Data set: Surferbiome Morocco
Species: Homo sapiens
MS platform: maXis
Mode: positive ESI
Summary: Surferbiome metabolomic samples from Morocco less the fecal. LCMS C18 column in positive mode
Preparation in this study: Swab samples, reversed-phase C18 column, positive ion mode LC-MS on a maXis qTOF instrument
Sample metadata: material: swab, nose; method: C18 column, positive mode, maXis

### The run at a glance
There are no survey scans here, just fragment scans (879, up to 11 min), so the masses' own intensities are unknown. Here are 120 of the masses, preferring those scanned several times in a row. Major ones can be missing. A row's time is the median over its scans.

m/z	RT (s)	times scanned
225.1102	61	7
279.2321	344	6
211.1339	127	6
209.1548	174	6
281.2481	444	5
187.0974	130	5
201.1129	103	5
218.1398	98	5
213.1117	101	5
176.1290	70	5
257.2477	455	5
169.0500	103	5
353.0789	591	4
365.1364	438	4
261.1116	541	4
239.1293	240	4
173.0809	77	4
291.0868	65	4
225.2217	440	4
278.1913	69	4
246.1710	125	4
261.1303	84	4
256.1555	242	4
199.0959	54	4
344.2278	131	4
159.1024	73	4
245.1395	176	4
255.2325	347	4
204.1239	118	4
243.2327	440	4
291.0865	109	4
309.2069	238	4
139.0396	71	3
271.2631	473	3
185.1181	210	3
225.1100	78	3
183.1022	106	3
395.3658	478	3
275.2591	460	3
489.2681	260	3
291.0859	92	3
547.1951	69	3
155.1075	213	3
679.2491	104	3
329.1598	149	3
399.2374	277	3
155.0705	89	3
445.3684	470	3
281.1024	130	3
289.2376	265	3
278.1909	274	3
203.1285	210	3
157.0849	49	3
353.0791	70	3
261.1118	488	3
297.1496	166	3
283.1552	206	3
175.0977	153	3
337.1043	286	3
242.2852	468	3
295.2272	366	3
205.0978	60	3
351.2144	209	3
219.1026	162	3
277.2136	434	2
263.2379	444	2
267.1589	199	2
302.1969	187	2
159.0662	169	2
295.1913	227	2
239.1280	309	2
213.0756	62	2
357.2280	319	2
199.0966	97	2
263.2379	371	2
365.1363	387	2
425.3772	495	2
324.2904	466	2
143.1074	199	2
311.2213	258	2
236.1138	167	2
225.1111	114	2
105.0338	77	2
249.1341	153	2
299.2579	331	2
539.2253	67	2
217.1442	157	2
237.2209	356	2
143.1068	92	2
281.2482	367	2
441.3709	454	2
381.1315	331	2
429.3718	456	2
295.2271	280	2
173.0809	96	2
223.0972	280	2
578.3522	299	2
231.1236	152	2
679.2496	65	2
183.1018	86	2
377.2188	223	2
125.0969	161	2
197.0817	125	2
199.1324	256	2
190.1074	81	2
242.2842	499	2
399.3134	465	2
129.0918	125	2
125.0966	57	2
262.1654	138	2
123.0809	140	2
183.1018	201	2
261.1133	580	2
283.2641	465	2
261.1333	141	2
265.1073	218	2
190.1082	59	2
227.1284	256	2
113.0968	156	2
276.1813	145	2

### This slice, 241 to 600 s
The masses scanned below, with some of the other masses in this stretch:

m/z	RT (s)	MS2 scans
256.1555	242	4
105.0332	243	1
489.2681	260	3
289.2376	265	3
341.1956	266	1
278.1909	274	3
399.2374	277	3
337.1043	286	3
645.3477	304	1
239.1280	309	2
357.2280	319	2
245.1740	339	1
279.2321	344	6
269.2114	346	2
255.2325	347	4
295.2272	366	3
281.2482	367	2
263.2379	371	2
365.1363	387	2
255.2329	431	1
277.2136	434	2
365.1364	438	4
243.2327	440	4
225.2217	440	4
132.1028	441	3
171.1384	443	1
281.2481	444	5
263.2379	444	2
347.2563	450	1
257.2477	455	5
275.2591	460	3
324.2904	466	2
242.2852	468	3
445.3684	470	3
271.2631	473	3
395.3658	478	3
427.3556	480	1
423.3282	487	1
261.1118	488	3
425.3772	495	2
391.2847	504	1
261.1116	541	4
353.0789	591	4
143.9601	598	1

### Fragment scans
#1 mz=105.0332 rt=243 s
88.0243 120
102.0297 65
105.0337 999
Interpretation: Tentative composition C7H5O+. Possibly formed in the source.

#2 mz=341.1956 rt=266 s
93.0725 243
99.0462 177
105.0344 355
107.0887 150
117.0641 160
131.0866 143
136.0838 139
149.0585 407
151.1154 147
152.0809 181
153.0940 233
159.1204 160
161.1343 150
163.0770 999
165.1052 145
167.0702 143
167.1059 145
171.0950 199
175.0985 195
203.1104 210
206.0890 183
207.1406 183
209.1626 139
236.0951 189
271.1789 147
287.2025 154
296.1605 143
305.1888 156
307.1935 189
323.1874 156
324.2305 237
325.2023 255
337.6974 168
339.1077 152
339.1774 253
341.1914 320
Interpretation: Precursor loses H2O to 323.1874. Low-mass fragments fit 161.1343 C12H17+, 99.0462 C5H7O2+.

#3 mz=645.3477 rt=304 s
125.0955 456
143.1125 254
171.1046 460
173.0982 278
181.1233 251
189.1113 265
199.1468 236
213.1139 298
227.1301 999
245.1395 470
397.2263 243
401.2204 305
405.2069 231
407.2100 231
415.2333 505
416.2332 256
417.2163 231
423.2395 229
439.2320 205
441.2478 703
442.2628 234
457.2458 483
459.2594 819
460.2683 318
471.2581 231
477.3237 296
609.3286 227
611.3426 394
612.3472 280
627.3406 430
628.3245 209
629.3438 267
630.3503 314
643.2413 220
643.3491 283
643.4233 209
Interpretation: Ranked ion formulas (unconfirmed): C39H49O8+ 0.67; C40H45N4O4+ 0.12. Top candidate: [M+H]+ of C39H48O8. If C39H49O8+: peaks explained: 627.3406 C39H47O7+, 609.3286 C39H45O6+, 471.2581 C31H35O4+, 459.2594 C30H35O4+, 457.2458 C30H33O4+, 407.2100 C22H31O7+, 405.2069 C26H29O4+, 401.2204 C20H33O8+, 397.2263 C21H33O7+, 245.1395 C12H21O5+, 227.1301 C12H19O4+, 213.1139 C11H17O4+, 181.1233 C11H17O2+, 173.0982 C12H13O+, 171.1046 C9H15O3+, 125.0955 C8H13O+. Precursor loses H2O to 627.3406, 2 H2O to 609.3286.

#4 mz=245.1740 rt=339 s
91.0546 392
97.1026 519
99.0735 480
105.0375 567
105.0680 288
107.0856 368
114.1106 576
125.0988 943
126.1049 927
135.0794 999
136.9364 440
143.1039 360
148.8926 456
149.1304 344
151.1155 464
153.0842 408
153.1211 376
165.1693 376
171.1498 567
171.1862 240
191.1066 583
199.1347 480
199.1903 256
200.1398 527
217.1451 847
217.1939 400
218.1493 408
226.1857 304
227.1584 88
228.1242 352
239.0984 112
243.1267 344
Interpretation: Tentative composition C13H25O4+. A better scan would help confirm this. Much of the strong signal is not assigned to this ion.

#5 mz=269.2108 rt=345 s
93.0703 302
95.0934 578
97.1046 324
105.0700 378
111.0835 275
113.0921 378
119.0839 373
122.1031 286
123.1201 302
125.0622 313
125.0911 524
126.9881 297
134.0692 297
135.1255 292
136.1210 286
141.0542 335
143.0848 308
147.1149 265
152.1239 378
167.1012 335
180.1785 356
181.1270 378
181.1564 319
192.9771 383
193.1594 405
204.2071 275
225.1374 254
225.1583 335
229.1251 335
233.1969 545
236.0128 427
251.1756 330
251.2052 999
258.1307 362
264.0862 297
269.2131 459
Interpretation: Composition C16H29O3+; not identified further. A better scan would help confirm this. Much of the strong signal is not assigned to this ion.

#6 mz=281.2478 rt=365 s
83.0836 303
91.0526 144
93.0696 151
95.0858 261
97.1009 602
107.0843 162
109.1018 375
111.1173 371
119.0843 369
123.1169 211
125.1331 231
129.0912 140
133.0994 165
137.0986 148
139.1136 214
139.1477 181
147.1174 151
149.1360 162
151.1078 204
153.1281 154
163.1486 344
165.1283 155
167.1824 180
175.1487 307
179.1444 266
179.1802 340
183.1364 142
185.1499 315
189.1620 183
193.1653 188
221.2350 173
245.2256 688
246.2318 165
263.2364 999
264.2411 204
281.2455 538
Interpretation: Precursor loses H2O to 263.2364, 2 H2O to 245.2256. Low-mass fragments fit 167.1824 C12H23+, 139.1477 C10H19+, 137.0986 C9H13O+, 125.1331 C9H17+, 111.1173 C8H15+, 97.1009 C7H13+.

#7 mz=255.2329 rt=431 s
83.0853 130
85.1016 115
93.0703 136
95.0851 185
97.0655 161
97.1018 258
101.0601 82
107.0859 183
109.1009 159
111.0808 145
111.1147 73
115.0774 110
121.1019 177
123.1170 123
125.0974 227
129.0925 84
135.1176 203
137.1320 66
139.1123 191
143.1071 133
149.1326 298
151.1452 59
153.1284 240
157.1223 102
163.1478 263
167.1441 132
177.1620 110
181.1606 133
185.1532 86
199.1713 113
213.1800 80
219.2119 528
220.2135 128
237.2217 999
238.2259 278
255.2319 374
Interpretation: Composition C16H31O2+; not identified further. Estimated probability 1.00.
Assigned peaks: m/z 83.0853 C6H11+; m/z 85.1016 C6H13+; m/z 93.0703 C7H9+; m/z 95.0851 C7H11+; m/z 97.0655 C6H9O+; m/z 97.1018 C7H13+; m/z 101.0601 C5H9O2+; m/z 107.0859 C8H11+; m/z 109.1009 C8H13+; m/z 111.0808 C7H11O+; m/z 115.0774 C6H11O2+; m/z 121.1019 C9H13+; m/z 123.1170 C9H15+; m/z 125.0974 C8H13O+; m/z 129.0925 C7H13O2+; m/z 135.1176 C10H15+; m/z 137.1320 C10H17+; m/z 139.1123 C9H15O+; m/z 143.1071 C8H15O2+; m/z 153.1284 C10H17O+; m/z 157.1223 C9H17O2+ (loss of C7H14); m/z 167.1441 C11H19O+ (loss of C5H12O); m/z 181.1606 C12H21O+ (loss of C4H10O); m/z 199.1713 C12H23O2+ (loss of C4H8); m/z 219.2119 C16H27+ (loss of 2 H2O); m/z 237.2217 C16H29O+ (loss of H2O); m/z 255.2319 precursor

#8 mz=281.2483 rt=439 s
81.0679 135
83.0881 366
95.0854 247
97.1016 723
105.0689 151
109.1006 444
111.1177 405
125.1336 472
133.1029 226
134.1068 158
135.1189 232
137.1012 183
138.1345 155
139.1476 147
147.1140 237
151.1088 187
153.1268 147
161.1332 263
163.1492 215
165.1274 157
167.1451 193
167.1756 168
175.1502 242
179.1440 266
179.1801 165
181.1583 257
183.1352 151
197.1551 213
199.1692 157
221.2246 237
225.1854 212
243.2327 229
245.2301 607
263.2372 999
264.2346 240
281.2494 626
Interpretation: Composition C18H33O2+; not identified further. Estimated probability 1.00. Class: Fatty Acyls.
Assigned peaks: m/z 95.0854 C7H11+; m/z 97.1016 C7H13+; m/z 109.1006 C8H13+; m/z 111.1177 C8H15+; m/z 125.1336 C9H17+; m/z 133.1029 C10H13+; m/z 135.1189 C10H15+; m/z 163.1492 C12H19+; m/z 165.1274 C11H17O+; m/z 167.1451 C11H19O+; m/z 179.1440 C12H19O+; m/z 179.1801 C13H23+; m/z 197.1551 C12H21O2+ (loss of C6H12); m/z 199.1692 C12H23O2+ (loss of C6H10); m/z 225.1854 C14H25O2+ (loss of C4H8); m/z 243.2327 C15H31O2+ (loss of C3H2); m/z 245.2301 C18H29+ (loss of 2 H2O); m/z 263.2372 C18H31O+ (loss of H2O); m/z 281.2494 precursor

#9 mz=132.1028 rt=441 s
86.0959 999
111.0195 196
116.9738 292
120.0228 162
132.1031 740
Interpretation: Ion C6H14NO2+, likely [M+H]+ of C6H13NO2; structure open. Estimated probability 0.93. Class: Carboxylic acids and derivatives.
Candidates for C6H13NO2 [M+H]+, with the chance of each: Isoleucine, CCC(C)C(N)C(=O)O (0.26); Leucine, CC(C)CC(N)C(=O)O (0.05); something else (0.69)
Assigned peaks: m/z 86.0959 C5H12N+ (loss of CH2O2); m/z 132.1031 precursor

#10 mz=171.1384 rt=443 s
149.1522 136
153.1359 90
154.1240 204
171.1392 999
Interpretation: Tentative composition C10H19O2+. Possibly formed in the source.

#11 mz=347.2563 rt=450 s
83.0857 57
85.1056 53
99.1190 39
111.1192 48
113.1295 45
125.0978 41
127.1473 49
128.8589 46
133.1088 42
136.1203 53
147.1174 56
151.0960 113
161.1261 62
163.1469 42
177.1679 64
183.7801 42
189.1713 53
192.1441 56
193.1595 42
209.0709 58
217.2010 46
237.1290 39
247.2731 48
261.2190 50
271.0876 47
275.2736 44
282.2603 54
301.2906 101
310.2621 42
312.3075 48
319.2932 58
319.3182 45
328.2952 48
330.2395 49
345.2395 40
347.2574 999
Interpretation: Tentative composition C20H36NaO3+. This ion alone may not settle the call.

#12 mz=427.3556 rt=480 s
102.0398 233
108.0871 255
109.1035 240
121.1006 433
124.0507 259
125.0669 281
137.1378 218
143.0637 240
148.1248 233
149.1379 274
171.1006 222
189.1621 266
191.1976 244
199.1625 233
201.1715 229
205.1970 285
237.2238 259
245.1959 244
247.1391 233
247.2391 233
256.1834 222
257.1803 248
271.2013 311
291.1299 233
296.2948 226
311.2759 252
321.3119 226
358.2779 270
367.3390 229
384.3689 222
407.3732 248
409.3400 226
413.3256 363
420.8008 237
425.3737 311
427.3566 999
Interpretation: Tentative composition C29H47O2+. A better scan would help confirm this. Much of the strong signal is not assigned to this ion.

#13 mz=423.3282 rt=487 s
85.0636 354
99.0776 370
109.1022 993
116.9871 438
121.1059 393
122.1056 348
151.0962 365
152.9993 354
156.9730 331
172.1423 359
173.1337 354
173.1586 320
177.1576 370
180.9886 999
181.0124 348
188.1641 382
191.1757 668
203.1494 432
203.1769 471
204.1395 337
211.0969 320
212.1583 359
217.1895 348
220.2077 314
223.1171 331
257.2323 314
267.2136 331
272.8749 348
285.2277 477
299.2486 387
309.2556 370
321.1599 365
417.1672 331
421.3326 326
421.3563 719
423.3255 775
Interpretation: Tentative composition C27H44NaO2+. This ion alone may not settle the call. Much of the strong signal is not assigned to this ion.

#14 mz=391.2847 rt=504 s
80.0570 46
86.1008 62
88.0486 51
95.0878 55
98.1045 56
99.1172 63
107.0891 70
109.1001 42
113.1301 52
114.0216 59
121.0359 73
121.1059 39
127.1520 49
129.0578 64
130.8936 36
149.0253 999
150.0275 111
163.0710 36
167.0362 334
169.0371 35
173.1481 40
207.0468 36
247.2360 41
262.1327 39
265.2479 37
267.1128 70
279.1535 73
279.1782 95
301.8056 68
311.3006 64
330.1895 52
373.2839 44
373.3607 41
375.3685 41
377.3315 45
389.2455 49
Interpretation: Ion C24H39O4+, likely [M+H]+ of C24H38O4; structure open. Estimated probability 0.90. Class: Benzene and substituted derivatives.
Assigned peaks: m/z 95.0878 C7H11+; m/z 99.1172 C7H15+; m/z 149.0253 C8H5O3+; m/z 167.0362 C8H7O4+

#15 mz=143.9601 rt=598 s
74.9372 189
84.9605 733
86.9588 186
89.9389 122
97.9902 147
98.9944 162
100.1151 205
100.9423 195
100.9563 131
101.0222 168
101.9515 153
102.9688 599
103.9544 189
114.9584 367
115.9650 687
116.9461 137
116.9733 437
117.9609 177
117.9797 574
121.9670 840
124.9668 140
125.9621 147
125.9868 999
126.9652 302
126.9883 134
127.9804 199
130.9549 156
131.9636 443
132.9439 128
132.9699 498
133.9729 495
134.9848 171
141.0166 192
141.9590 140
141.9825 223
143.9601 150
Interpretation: Likely inorganic or metal-containing ion. A better scan would help confirm this. Estimated probability 0.78.

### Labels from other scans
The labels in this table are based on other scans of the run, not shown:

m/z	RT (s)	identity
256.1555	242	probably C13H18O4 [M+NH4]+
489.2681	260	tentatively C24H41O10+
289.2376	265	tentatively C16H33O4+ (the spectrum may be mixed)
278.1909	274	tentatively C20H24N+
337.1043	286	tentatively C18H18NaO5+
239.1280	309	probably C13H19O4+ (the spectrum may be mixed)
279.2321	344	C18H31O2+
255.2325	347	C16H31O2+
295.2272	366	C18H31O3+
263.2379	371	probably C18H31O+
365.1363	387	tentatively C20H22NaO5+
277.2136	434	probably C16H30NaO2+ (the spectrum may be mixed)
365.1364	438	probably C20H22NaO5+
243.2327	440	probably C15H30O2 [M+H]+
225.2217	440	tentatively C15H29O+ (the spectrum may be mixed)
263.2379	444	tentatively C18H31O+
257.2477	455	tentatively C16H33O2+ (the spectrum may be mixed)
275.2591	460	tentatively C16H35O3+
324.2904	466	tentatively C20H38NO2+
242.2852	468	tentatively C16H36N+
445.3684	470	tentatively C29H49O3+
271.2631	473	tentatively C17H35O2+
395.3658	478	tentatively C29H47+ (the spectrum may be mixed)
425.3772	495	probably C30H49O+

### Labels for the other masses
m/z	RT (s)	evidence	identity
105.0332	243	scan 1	tentatively C7H5O+
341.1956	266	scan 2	unknown
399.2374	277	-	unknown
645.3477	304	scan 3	unknown
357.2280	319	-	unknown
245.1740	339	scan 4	tentatively C13H25O4+ (the spectrum may be mixed)
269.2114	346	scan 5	probably C16H29O3+ (the spectrum may be mixed)
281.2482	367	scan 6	unknown
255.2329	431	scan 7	C16H31O2+
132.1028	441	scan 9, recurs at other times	probably C6H13NO2 [M+H]+ (perhaps background, or a peak's tail)
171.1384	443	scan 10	tentatively C10H19O2+
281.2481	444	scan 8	C18H33O2+
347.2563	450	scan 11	tentatively C20H36NaO3+
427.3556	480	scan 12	tentatively C29H47O2+ (the spectrum may be mixed)
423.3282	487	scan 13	tentatively C27H44NaO2+ (the spectrum may be mixed)
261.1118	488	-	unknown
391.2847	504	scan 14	probably C24H38O4 [M+H]+
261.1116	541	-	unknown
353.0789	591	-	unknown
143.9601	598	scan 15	probably an inorganic or metal-containing ion